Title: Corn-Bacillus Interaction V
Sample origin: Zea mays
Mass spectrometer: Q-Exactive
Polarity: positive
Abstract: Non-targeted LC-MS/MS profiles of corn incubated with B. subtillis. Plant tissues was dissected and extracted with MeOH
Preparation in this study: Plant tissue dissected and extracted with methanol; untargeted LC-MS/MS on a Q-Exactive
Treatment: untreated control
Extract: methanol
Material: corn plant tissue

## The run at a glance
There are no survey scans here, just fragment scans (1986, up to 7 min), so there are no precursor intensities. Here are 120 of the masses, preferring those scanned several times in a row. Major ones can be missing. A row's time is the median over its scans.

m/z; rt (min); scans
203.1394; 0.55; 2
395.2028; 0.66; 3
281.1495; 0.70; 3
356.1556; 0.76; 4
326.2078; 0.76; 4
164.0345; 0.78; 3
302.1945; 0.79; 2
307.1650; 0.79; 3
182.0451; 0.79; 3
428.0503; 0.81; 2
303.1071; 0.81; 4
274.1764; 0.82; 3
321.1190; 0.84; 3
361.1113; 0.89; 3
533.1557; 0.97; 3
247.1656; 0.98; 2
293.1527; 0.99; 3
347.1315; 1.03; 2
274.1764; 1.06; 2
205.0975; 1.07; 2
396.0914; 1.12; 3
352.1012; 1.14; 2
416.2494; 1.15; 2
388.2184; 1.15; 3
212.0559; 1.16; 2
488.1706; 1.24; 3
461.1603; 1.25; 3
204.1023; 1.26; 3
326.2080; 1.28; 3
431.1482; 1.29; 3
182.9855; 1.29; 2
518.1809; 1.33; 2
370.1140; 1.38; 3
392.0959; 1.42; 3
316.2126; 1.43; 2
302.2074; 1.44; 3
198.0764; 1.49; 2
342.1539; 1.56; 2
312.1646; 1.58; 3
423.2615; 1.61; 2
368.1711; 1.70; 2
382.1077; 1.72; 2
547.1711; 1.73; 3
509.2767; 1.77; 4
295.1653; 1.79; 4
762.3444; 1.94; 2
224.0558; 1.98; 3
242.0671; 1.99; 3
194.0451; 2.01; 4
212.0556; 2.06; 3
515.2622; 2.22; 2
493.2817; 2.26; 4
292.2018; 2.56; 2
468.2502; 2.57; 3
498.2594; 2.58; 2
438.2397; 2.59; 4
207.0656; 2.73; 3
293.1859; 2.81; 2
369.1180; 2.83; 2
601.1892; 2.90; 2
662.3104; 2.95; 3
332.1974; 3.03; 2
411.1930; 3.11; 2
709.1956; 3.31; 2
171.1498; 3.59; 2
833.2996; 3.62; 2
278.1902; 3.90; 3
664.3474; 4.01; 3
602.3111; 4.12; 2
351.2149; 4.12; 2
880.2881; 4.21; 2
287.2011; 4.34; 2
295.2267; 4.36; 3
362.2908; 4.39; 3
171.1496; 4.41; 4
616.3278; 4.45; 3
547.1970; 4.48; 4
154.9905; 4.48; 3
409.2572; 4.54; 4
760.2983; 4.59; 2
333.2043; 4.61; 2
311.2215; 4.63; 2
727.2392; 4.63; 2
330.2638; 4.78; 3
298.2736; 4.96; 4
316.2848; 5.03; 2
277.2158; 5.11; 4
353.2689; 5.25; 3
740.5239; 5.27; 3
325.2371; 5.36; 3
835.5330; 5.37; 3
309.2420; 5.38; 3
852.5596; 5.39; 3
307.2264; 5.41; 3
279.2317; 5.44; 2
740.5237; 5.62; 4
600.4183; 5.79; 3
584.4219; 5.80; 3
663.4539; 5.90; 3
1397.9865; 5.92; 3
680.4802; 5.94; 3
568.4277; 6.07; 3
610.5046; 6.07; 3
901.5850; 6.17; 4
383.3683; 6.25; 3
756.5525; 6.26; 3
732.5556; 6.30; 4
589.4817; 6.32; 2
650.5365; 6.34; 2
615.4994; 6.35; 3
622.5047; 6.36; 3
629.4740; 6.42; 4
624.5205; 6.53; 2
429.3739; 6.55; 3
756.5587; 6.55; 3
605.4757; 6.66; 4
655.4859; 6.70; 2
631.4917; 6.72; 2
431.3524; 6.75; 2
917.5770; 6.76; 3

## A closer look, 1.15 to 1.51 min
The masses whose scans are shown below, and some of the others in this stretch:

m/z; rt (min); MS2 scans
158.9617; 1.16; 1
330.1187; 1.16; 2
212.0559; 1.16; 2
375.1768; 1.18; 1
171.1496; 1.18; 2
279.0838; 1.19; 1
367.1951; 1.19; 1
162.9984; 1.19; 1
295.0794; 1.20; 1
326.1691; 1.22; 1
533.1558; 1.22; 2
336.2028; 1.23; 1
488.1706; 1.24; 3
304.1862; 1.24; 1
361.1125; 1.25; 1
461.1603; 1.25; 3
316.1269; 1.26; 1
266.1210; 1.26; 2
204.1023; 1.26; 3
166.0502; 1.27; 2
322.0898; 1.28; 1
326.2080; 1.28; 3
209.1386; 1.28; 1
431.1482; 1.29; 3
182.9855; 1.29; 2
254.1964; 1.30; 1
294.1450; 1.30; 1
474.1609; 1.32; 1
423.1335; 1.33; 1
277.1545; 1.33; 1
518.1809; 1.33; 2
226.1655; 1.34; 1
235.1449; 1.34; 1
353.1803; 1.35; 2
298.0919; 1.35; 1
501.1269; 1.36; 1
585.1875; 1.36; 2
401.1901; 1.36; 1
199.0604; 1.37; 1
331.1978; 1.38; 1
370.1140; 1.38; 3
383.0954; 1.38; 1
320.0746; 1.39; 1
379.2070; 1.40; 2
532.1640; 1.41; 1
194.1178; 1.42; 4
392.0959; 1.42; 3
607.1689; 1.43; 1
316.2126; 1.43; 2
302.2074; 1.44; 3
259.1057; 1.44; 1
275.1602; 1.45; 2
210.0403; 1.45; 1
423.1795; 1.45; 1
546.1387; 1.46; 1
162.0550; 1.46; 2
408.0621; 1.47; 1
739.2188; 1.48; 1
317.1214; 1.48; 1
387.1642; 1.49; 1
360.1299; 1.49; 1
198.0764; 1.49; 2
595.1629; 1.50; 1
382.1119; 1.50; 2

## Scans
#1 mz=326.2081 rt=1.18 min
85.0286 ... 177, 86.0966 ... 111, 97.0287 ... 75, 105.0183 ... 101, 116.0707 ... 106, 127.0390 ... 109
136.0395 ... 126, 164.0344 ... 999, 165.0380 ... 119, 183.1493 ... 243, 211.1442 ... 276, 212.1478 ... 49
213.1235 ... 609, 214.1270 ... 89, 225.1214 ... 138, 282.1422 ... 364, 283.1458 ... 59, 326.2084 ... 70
Likely formula C16H27N3O4 ([M+H]+, ion C16H28N3O4+). Confidence 0.81.
Fragment ions: 326.2084 C16H28N3O4+ precursor | 213.1235 C10H17N2O3+ | 211.1442 C11H19N2O2+ | 183.1493 C10H19N2O+ | 164.0344 C8H6NO3+ | 136.0395 C7H6NO2+ | 127.0390 C6H7O3+ | 116.0707 C5H10NO2+ | 105.0183 C3H5O4+ | 97.0287 C5H5O2+ | 86.0966 C5H12N+ | 85.0286 C4H5O2+
Candidates for C16H27N3O4 [M+H]+, with the chance of each: 38% Ile-Pro-Pro, CCC(C)C(N)C(=O)N1CCCC1C(=O)N1CCCC1C(=O)O | 24% Leu-Pro-Pro, CC(C)CC(N)C(=O)N1CCCC1C(=O)N1CCCC1C(=O)O | 3% Pro-Ile-Pro, CCC(C)C(NC(=O)C1CCCN1)C(=O)N1CCCC1C(=O)O | 35% other

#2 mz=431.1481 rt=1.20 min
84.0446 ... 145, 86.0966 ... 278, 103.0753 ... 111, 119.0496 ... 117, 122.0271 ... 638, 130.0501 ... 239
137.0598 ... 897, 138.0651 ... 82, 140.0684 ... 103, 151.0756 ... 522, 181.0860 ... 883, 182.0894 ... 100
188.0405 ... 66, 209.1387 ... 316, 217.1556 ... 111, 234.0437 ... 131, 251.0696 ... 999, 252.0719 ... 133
Likely formula C18H26N2O8S ([M+H]+, ion C18H27N2O8S+). Confidence 0.99.
Fragment ions: 234.0437 C8H12NO5S+ | 217.1556 C10H21N2O3+ | 209.1387 C9H21O5+ | 188.0405 C3H10NO8+ | 181.0860 C10H13O3+ | 151.0756 C9H11O2+ | 137.0598 C8H9O2+ | 130.0501 C5H8NO3+ | 122.0271 C3H8NO2S+ | 119.0496 C8H7O+ | 103.0753 C5H11O2+ | 86.0966 C5H12N+ | 84.0446 C4H6NO+
Candidates for C18H26N2O8S [M+H]+, with the chance of each: 11% COc1cc(C(CCO)SCC(NC(=O)CCC(N)C(=O)O)C(=O)O)ccc1O (in silico) | 89% other

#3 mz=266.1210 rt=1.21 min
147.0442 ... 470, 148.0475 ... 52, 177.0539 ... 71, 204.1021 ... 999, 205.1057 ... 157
Likely formula C14H20NO2S ([M]+, ion C14H20NO2S+). Confidence 0.87.
Fragment ions: 204.1021 C12H14NO2+ | 147.0442 C9H7O2+
Candidates for C14H20NO2S [M]+, with the chance of each: 24% C[S+](C)CCCNC(=O)C=Cc1ccc(O)cc1 (in silico) | 76% other

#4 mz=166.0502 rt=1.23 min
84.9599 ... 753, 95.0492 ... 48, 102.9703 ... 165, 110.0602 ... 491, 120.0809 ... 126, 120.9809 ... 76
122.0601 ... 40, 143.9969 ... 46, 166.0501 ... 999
The ion is C8H8NO3+. Possibly formed in the source.

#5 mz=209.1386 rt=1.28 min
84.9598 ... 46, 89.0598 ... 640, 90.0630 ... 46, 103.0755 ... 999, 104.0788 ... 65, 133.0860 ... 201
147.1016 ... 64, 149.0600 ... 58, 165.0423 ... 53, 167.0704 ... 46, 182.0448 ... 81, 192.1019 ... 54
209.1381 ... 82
[M+H]+ of C9H20O5, probably COCCOCCOCCOCCO. Confidence 0.81. Likely class: Organooxygen compounds.
Fragment ions: 209.1381 C9H21O5+ precursor | 147.1016 C7H15O3+ from *CCOCCOCCOC | 133.0860 C6H13O3+ | 103.0755 C5H11O2+ from *CCOCCOC | 89.0598 C4H9O2+
Candidates for C9H20O5 [M+H]+, with the chance of each: 81% COCCOCCOCCOCCO | 19% other

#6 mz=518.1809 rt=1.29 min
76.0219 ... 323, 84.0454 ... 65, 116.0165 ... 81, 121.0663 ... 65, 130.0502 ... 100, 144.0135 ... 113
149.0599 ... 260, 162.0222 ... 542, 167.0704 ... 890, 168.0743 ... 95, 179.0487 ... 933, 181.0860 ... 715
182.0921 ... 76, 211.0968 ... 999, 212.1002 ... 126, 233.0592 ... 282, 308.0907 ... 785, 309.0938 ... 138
Likely formula C21H31N3O10S ([M+H]+, ion C21H32N3O10S+). Confidence 0.88.
Fragment ions: 211.0968 C11H15O4+ | 181.0860 C10H13O3+ | 167.0704 C9H11O3+ | 162.0222 C5H8NO3S+ | 149.0599 C9H9O2+ | 130.0502 C5H8NO3+ | 116.0165 C4H6NOS+ | 84.0454 C4H6NO+ | 76.0219 C2H6NS+
Candidates for C21H31N3O10S [M+H]+, with the chance of each: 22% COc1cc(C(CCO)SCC(NC(=O)CCC(N)C(=O)O)C(=O)NCC(=O)O)cc(OC)c1O (in silico) | 78% other

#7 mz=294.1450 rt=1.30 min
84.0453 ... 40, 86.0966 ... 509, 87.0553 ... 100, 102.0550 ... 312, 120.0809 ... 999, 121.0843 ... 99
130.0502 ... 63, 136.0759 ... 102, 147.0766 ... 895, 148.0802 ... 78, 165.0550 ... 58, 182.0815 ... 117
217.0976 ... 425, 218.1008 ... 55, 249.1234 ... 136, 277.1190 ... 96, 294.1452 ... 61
[M+H]+ of C14H19N3O4; probably Phe-Gln, NC(=O)CCC(NC(=O)C(N)Cc1ccccc1)C(=O)O or a near isomer. Confidence 0.78. Likely class: Carboxylic acids and derivatives.
Fragment ions: 294.1452 C14H20N3O4+ precursor | 277.1190 C14H17N2O4+ | 249.1234 C13H17N2O3+ | 217.0976 C12H13N2O2+ | 182.0815 C9H12NO3+ | 165.0550 C9H9O3+ | 147.0766 C5H11N2O3+ | 136.0759 C8H10NO+ | 130.0502 C5H8NO3+ | 120.0809 C8H10N+ | 102.0550 C4H8NO2+ | 87.0553 C3H7N2O+ | 86.0966 C5H12N+ | 84.0453 C4H6NO+

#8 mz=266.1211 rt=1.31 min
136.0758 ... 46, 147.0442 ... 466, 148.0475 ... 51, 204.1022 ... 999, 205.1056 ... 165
Likely formula C14H20NO2S ([M]+, ion C14H20NO2S+). Confidence 0.87.
Fragment ions: 204.1022 C12H14NO2+ | 147.0442 C9H7O2+ | 136.0758 C8H10NO+
Candidates for C14H20NO2S [M]+, with the chance of each: 24% C[S+](C)CCCNC(=O)C=Cc1ccc(O)cc1 (in silico) | 76% other

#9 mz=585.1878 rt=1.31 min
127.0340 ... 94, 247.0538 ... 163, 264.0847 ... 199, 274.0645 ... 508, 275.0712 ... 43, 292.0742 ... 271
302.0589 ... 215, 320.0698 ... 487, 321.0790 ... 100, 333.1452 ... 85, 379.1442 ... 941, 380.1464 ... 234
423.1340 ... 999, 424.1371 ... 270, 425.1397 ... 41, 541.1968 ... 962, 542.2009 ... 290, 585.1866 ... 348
Neutral losses: CO2 to 541.1968, C6H10O5 to 423.1340. Ranked ion formulas (unconfirmed): C32H29N2O9+ 0.09.

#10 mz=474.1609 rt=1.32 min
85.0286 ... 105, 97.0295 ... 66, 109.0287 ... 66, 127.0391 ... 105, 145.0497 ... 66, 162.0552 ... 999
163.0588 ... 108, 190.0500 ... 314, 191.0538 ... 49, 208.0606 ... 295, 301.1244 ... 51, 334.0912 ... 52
Best ion formula, uncertain: C20H28NO12+. Confidence 0.66.
Fragment ions: 208.0606 C10H10NO4+ | 190.0500 C10H8NO3+ | 162.0552 C9H8NO2+ | 145.0497 C6H9O4+ | 127.0391 C6H7O3+ | 109.0287 C6H5O2+ | 85.0286 C4H5O2+

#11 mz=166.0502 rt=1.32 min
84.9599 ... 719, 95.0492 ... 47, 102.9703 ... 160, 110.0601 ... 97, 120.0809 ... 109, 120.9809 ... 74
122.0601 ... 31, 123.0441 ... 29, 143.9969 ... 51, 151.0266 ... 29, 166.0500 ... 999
Likely calcium adduct ion: CaC2H12N3O3+. Confidence 0.59.

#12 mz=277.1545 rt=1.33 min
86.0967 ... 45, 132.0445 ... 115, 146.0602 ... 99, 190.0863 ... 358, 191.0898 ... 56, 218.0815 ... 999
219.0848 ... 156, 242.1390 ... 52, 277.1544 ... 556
Best ion formula, uncertain: C15H21N2O3+. Confidence 0.81.
Fragment ions: 277.1544 C15H21N2O3+ precursor | 218.0815 C12H12NO3+ | 190.0863 C11H12NO2+ | 146.0602 C9H8NO+ | 132.0445 C8H6NO+ | 86.0967 C5H12N+
Candidates for C15H21N2O3 [M]+, with the chance of each: 13% C[N+](C)(C)CCOC(=O)CC1C(=O)Nc2ccccc21 (in silico) | 87% other

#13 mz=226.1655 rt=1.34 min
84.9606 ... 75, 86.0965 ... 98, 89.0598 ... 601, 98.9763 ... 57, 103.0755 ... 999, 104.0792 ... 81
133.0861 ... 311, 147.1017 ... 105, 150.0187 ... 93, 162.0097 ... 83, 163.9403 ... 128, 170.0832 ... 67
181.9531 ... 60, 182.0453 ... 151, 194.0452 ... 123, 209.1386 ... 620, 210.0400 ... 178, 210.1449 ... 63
Elutes with scan 5, and the two masses fit one molecule, C9H20O5, as [M+H]+ there and [M+NH4]+ here. [M+NH4]+ of C9H20O5, probably COCCOCCOCCOCCO. Confidence 0.79. Likely class: Organooxygen compounds.
Fragment ions: 209.1386 C9H21O5+ | 147.1017 C7H15O3+ from *CCOCCOCCOC | 133.0861 C6H13O3+ | 103.0755 C5H11O2+ from *CCOCCOC | 89.0598 C4H9O2+
Candidates for C9H20O5 [M+NH4]+, with the chance of each: 79% COCCOCCOCCOCCO | 21% other

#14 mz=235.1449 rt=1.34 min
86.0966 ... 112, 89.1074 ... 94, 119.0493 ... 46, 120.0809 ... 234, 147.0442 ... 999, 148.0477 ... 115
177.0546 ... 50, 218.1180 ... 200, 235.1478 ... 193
C13H18N2O2, [M+H]+: Coumaroyl putrescin or an isomer (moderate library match). NCCCCNC(=O)C=Cc1ccc(O)cc1.
Fragment ions: 218.1180 C13H16NO2+ | 147.0442 C9H7O2+ | 119.0493 C8H7O+ | 89.1074 C4H13N2+

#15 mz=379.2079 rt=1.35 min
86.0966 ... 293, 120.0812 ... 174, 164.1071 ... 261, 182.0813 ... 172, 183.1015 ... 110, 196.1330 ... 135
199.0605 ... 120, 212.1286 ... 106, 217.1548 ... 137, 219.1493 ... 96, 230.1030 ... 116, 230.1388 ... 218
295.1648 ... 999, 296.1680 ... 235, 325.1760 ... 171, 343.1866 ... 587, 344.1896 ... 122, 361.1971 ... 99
Best ion formula, uncertain: C16H31N2O8+. Confidence 0.70.
Fragment ions: 361.1971 C16H29N2O7+ | 343.1866 C16H27N2O6+ | 325.1760 C16H25N2O5+ | 295.1648 C15H23N2O4+ | 230.1388 C11H20NO4+ | 230.1030 C10H16NO5+ | 219.1493 C13H19N2O+ | 217.1548 C10H21N2O3+ | 212.1286 C11H18NO3+ | 199.0605 C9H11O5+ | 196.1330 C11H18NO2+ | 183.1015 C10H15O3+ | 182.0813 C9H12NO3+ | 164.1071 C10H14NO+ | 120.0812 C8H10N+ | 86.0966 C5H12N+

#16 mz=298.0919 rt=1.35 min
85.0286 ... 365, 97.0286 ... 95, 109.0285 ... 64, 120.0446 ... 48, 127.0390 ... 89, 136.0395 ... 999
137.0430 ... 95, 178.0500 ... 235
Likely formula C13H15NO7 ([M+H]+, ion C13H16NO7+). Confidence 0.75.
Fragment ions: 178.0500 C9H8NO3+ | 136.0395 C7H6NO2+ | 127.0390 C6H7O3+ | 120.0446 C7H6NO+ | 109.0285 C6H5O2+ | 97.0286 C5H5O2+ | 85.0286 C4H5O2+
Candidates for C13H15NO7 [M+H]+, with the chance of each: 30% O=c1oc2ccccc2n1C1OC(CO)C(O)C(O)C1O | 25% O=C1OC2C(O)C(O)C(CO)OC2N1c1ccccc1O | 45% other

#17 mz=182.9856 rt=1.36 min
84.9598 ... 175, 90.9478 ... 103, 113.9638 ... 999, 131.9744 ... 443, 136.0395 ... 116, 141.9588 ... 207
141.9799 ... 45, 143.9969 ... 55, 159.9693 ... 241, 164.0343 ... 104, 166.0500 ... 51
Likely inorganic or metal-containing ion. Confidence 0.80.

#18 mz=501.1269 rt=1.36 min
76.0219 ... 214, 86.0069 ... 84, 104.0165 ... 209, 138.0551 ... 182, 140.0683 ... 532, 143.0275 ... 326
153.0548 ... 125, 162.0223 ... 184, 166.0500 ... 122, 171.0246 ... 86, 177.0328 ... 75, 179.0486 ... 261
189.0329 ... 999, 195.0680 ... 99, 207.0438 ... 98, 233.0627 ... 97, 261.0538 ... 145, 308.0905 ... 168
Fragments with one fitting formula: 153.0548 C8H9O3+, 138.0551 C7H8NO2+.

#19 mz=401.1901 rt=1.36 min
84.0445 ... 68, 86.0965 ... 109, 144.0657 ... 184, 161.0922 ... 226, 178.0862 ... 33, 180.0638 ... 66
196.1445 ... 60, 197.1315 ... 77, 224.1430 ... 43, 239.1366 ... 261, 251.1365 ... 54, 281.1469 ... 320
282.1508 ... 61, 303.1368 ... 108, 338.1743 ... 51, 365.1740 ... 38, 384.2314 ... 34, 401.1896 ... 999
Neutral losses: C6H10O5 to 239.1366. Fragments with one fitting formula: 161.0922 C6H13N2O3+, 144.0657 C6H10NO3+, 86.0965 C5H12N+, 84.0445 C4H6NO+.

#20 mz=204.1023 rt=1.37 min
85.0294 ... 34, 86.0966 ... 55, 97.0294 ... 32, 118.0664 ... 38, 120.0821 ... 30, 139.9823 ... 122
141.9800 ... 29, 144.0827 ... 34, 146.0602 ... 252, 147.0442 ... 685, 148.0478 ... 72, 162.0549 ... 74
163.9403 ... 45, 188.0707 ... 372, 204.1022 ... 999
Best ion formula, uncertain: C12H14NO2+. Confidence 0.78.
Fragment ions: 204.1022 C12H14NO2+ precursor | 188.0707 C11H10NO2+ | 162.0549 C9H8NO2+ | 147.0442 C9H7O2+ | 146.0602 C9H8NO+ | 97.0294 C5H5O2+ | 85.0294 C4H5O2+
Candidates, with the chance of each: 26% N-cyclopropyl-3-(4-hydroxyphenyl)prop-2-enamide, O=C(C=Cc1ccc(O)cc1)NC1CC1 as [M+H]+ | 10% CC(CO)NC(=O)C=Cc1ccc(O)cc1 as [M+H-H2O]+ | 8% 3-(4-hydroxyphenyl)-N-[(2R)-2-hydroxypropyl]prop-2-enamide, CC(O)CNC(=O)C=Cc1ccc(O)cc1 as [M+H-H2O]+ | 56% other

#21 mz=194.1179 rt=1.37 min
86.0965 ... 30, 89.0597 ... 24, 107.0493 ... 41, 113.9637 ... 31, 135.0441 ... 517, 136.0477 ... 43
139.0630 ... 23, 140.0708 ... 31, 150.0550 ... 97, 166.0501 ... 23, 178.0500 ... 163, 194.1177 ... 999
Likely formula C11H15NO2 ([M+H]+, ion C11H16NO2+). Confidence 0.71.
Fragment ions: 194.1177 C11H16NO2+ precursor | 150.0550 C8H8NO2+ | 140.0708 C7H10NO2+ | 135.0441 C8H7O2+ | 107.0493 C7H7O+ | 86.0965 C5H12N+

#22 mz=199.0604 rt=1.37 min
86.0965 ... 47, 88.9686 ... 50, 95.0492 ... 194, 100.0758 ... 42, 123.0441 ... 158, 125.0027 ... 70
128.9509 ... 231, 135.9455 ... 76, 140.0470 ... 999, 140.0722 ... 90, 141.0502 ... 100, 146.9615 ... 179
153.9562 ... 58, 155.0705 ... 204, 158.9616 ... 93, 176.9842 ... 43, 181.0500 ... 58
Tentatively Syringic acid, COc1cc(C(=O)O)cc(OC)c1O or a related isomer (C9H10O5, [M+H]+). Confidence 0.55. Likely class: Benzene and substituted derivatives.
Fragment ions: 181.0500 C9H9O4+ | 155.0705 C8H11O3+ | 140.0470 C7H8O3+• | 123.0441 C7H7O2+ | 95.0492 C6H7O+
Candidates for C9H10O5 [M+H]+, with the chance of each: 42% Syringic acid, COc1cc(C(=O)O)cc(OC)c1O | 18% 3-Hydroxy-4,5-dimethoxybenzoic acid, COc1cc(C(=O)O)cc(O)c1OC | 40% other

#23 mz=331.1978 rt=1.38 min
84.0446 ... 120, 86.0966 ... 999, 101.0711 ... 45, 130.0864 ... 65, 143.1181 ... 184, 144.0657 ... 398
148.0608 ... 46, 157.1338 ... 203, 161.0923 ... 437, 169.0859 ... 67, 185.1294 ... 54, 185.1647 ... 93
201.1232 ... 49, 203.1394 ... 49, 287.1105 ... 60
Likely formula C14H26N4O5 ([M+H]+, ion C14H27N4O5+). Confidence 0.95.
Fragment ions: 203.1394 C9H19N2O3+ | 201.1232 C9H17N2O3+ | 185.1647 C10H21N2O+ | 185.1294 C9H17N2O2+ | 169.0859 C9H13O3+ | 161.0923 C6H13N2O3+ | 157.1338 C8H17N2O+ | 148.0608 C5H10NO4+ | 144.0657 C6H10NO3+ | 143.1181 C7H15N2O+ | 130.0864 C6H12NO2+ | 101.0711 C4H9N2O+ | 86.0966 C5H12N+ | 84.0446 C4H6NO+

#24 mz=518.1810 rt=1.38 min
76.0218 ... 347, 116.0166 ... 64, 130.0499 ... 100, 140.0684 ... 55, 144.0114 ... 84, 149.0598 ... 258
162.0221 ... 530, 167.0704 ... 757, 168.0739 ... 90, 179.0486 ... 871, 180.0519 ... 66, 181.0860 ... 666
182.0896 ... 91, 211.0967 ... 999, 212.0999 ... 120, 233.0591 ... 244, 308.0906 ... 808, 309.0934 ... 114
Likely formula C21H31N3O10S ([M+H]+, ion C21H32N3O10S+). Confidence 0.88.
Fragment ions: 211.0967 C11H15O4+ | 181.0860 C10H13O3+ | 167.0704 C9H11O3+ | 162.0221 C5H8NO3S+ | 149.0598 C9H9O2+ | 144.0114 C5H6NO2S+ | 130.0499 C5H8NO3+ | 116.0166 C4H6NOS+ | 76.0218 C2H6NS+
Candidates for C21H31N3O10S [M+H]+, with the chance of each: 22% COc1cc(C(CCO)SCC(NC(=O)CCC(N)C(=O)O)C(=O)NCC(=O)O)cc(OC)c1O (in silico) | 78% other

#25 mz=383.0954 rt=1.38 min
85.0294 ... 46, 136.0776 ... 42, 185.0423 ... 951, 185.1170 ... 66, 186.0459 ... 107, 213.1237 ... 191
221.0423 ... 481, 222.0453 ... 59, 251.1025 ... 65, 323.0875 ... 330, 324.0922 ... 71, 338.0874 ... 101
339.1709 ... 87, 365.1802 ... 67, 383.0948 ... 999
Likely formula C15H20O10 ([M+Na]+, ion C15H20NaO10+). Confidence 0.79.
Fragment ions: 383.0948 C15H20NaO10+ precursor | 221.0423 C9H10NaO5+ | 185.1170 C10H17O3+ | 185.0423 C6H10NaO5+ | 85.0294 C4H5O2+
Candidates for C15H20O10 [M+Na]+, with the chance of each: 7% Benzoic acid + 1O, 2MeO, O-Hex, COc1cc(C(=O)OC2OC(CO)C(O)C(O)C2O)cc(OC)c1O | 5% Glucosyringic acid, COc1cc(C(=O)O)cc(OC)c1OC1OC(CO)C(O)C(O)C1O | 88% other

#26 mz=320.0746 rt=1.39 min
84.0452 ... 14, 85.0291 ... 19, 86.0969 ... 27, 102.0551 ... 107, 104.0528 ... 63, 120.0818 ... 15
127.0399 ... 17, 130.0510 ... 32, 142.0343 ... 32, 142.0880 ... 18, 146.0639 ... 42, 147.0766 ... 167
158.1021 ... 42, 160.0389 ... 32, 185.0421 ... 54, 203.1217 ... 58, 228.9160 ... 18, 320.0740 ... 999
Appears at about the same time as scan 16, and the two masses fit one molecule, C13H15NO7, as [M+H]+ there and [M+Na]+ here. So this ion is probably C13H15NNaO7+.

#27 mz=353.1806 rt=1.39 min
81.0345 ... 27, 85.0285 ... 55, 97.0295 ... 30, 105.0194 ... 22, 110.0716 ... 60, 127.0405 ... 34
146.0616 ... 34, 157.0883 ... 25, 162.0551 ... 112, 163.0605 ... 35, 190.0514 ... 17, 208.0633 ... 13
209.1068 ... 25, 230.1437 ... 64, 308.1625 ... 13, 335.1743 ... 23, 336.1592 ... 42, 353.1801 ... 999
Appears at about the same time as scan 23, and the two masses fit one molecule, C14H26N4O5, as [M+H]+ there and [M+Na]+ here. That would make the ion C14H26N4NaO5+.
Fragment ions: 353.1801 C14H26N4NaO5+ precursor | 162.0551 C9H8NO2+ | 157.0883 C11H11N+• | 110.0716 C5H8N3+ | 105.0194 C4HN4+ | 97.0295 C5H5O2+ | 85.0285 C4H5O2+ | 81.0345 C5H5O+

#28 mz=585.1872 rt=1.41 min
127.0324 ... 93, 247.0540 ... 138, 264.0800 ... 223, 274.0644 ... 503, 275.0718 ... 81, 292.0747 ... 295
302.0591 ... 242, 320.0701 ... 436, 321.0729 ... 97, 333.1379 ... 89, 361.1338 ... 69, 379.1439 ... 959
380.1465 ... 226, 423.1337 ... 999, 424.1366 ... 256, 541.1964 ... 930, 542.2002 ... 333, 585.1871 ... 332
Neutral losses: CO2 to 541.1964, C6H10O5 to 423.1337.

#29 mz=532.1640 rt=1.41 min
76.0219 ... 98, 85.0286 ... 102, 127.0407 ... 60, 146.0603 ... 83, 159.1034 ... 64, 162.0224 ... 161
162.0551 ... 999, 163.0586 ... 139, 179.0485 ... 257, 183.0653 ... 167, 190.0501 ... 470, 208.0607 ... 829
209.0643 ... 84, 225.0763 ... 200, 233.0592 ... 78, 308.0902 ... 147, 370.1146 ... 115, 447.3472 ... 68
Likely formula C22H29NO14 ([M+H]+, ion C22H30NO14+). Confidence 0.78.
Fragment ions: 370.1146 C16H20NO9+ | 308.0902 C15H16O7+• | 233.0592 C16H9O2+ | 225.0763 C11H13O5+ | 208.0607 C10H10NO4+ | 190.0501 C10H8NO3+ | 183.0653 C9H11O4+ | 179.0485 C13H7O+ | 162.0551 C9H8NO2+ | 146.0603 C9H8NO+ | 85.0286 C4H5O2+

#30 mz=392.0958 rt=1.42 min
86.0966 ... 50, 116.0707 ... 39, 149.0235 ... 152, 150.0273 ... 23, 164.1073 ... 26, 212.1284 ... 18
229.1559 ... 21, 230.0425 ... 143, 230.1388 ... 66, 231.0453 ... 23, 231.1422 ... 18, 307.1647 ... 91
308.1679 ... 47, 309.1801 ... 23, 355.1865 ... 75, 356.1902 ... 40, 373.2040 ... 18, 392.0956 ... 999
The ion is C16H19NNaO9+. Another ion of the same compound would help confirm this.

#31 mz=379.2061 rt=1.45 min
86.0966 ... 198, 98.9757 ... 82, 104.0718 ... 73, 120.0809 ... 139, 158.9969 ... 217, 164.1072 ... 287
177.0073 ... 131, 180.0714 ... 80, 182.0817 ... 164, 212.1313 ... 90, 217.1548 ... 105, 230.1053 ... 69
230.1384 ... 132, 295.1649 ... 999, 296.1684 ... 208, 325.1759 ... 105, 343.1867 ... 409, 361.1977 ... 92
Best ion formula, uncertain: C19H28N3O5+. What was isolated is the M+1 isotope of that ion. Confidence 0.62.

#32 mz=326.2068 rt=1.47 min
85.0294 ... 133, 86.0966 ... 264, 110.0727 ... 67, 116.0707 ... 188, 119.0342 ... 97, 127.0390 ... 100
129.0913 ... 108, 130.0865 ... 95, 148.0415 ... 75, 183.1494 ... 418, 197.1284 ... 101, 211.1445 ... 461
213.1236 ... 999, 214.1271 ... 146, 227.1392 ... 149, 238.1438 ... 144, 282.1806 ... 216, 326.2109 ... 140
Likely formula C16H27N3O4 ([M+H]+, ion C16H28N3O4+). Confidence 0.95. Likely class: Polypeptides.
Fragment ions: 326.2109 C16H28N3O4+ precursor | 282.1806 C14H24N3O3+ | 238.1438 C13H20NO3+ | 227.1392 C11H19N2O3+ | 213.1236 C10H17N2O3+ | 211.1445 C11H19N2O2+ | 197.1284 C10H17N2O2+ | 183.1494 C10H19N2O+ | 130.0865 C6H12NO2+ | 129.0913 C7H13O2+ | 127.0390 C6H7O3+ | 119.0342 C4H7O4+ | 116.0707 C5H10NO2+ | 86.0966 C5H12N+ | 85.0294 C4H5O2+
Candidates for C16H27N3O4 [M+H]+, with the chance of each: 23% Ile-Pro-Pro, CCC(C)C(N)C(=O)N1CCCC1C(=O)N1CCCC1C(=O)O | 21% Leu-Pro-Pro, CC(C)CC(N)C(=O)N1CCCC1C(=O)N1CCCC1C(=O)O | 56% other

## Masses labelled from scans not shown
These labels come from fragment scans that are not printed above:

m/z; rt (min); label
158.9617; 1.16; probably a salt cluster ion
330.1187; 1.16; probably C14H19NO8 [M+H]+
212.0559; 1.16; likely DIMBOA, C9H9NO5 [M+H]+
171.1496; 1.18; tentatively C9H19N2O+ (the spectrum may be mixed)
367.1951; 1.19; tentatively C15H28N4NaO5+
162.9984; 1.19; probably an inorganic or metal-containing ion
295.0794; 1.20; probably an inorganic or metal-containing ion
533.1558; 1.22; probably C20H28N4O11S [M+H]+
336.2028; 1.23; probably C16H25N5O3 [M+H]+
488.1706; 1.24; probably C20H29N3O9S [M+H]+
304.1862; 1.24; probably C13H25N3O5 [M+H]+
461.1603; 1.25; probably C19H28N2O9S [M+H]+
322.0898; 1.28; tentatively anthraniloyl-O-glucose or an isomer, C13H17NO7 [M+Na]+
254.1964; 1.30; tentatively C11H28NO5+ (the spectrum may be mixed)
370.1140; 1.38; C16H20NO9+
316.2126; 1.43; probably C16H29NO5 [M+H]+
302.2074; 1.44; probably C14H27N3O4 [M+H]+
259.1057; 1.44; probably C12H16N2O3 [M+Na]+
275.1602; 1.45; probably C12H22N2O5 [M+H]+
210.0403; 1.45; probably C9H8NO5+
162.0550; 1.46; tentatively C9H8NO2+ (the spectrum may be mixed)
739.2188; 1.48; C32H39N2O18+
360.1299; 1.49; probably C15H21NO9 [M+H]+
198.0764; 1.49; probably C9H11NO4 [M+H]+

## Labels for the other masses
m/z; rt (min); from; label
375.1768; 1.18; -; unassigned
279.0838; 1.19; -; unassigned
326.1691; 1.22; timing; probably [M+Na]+ of the molecule that gives 304.1862 (C13H25N3O5)
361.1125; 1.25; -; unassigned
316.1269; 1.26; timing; probably [M+Na]+ of the molecule that gives 294.1450 (likely Phe-Gln or an isomer)
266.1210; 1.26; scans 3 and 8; probably C14H20NO2S [M]+
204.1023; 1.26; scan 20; tentatively C12H14NO2+
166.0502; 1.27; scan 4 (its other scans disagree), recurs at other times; probably C8H8NO3+ (perhaps background, or a peak's tail)
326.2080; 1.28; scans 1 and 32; probably C16H27N3O4 [M+H]+
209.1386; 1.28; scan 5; likely COCCOCCOCCOCCO, C9H20O5 [M+H]+, usually a lab contaminant
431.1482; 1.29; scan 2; probably C18H26N2O8S [M+H]+
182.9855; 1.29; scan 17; probably an inorganic or metal-containing ion
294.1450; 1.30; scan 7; likely Phe-Gln or an isomer, C14H19N3O4 [M+H]+
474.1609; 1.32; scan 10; tentatively C20H28NO12+
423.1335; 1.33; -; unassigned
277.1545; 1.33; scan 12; tentatively C15H21N2O3+
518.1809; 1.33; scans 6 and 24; probably C21H31N3O10S [M+H]+
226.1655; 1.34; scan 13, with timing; probably [M+NH4]+ of the molecule that gives 209.1386 (likely COCCOCCOCCOCCO), usually a lab contaminant
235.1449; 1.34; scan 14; tentatively Coumaroyl putrescin or an isomer, C13H18N2O2 [M+H]+
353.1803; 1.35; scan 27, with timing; probably [M+Na]+ of the molecule that gives 331.1978 (C14H26N4O5)
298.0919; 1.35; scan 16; probably C13H15NO7 [M+H]+
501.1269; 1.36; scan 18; unassigned
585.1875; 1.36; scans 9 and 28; unassigned
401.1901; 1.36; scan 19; unassigned
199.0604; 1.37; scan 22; tentatively Syringic acid or an isomer, C9H10O5 [M+H]+
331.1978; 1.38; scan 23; probably C14H26N4O5 [M+H]+
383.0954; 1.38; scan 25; probably C15H20O10 [M+Na]+
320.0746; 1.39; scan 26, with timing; probably [M+Na]+ of the molecule that gives 298.0919 (C13H15NO7)
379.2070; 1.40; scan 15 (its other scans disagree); tentatively C16H31N2O8+
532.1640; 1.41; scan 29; probably C22H29NO14 [M+H]+
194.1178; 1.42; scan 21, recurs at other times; probably C11H15NO2 [M+H]+ (perhaps background, or a peak's tail)
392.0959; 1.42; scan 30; probably C16H19NNaO9+
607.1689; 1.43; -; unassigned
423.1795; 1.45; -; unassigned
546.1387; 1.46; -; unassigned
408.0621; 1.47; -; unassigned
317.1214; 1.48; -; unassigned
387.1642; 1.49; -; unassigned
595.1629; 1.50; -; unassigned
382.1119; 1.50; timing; probably [M+Na]+ of the molecule that gives 360.1299 (C15H21NO9)

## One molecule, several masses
- At 1.24 min, 2 masses probably come from one molecule, C13H25N3O5: 304.1862 [M+H]+ and 326.1691 [M+Na]+.
- At 1.28 min, 2 masses probably come from one molecule, likely COCCOCCOCCOCCO (C9H20O5), usually a lab contaminant: 209.1386 [M+H]+ and 226.1655 [M+NH4]+.
- At 1.30 min, 2 masses probably come from one molecule, likely Phe-Gln or an isomer (C14H19N3O4): 294.1450 [M+H]+ and 316.1269 [M+Na]+.
- At 1.35 min, 2 masses probably come from one molecule, C13H15NO7: 298.0919 [M+H]+ and 320.0746 [M+Na]+.
- At 1.38 min, 2 masses probably come from one molecule, C14H26N4O5: 331.1978 [M+H]+ and 353.1803 [M+Na]+.
- At 1.49 min, 2 masses probably come from one molecule, C15H21NO9: 360.1299 [M+H]+ and 382.1119 [M+Na]+.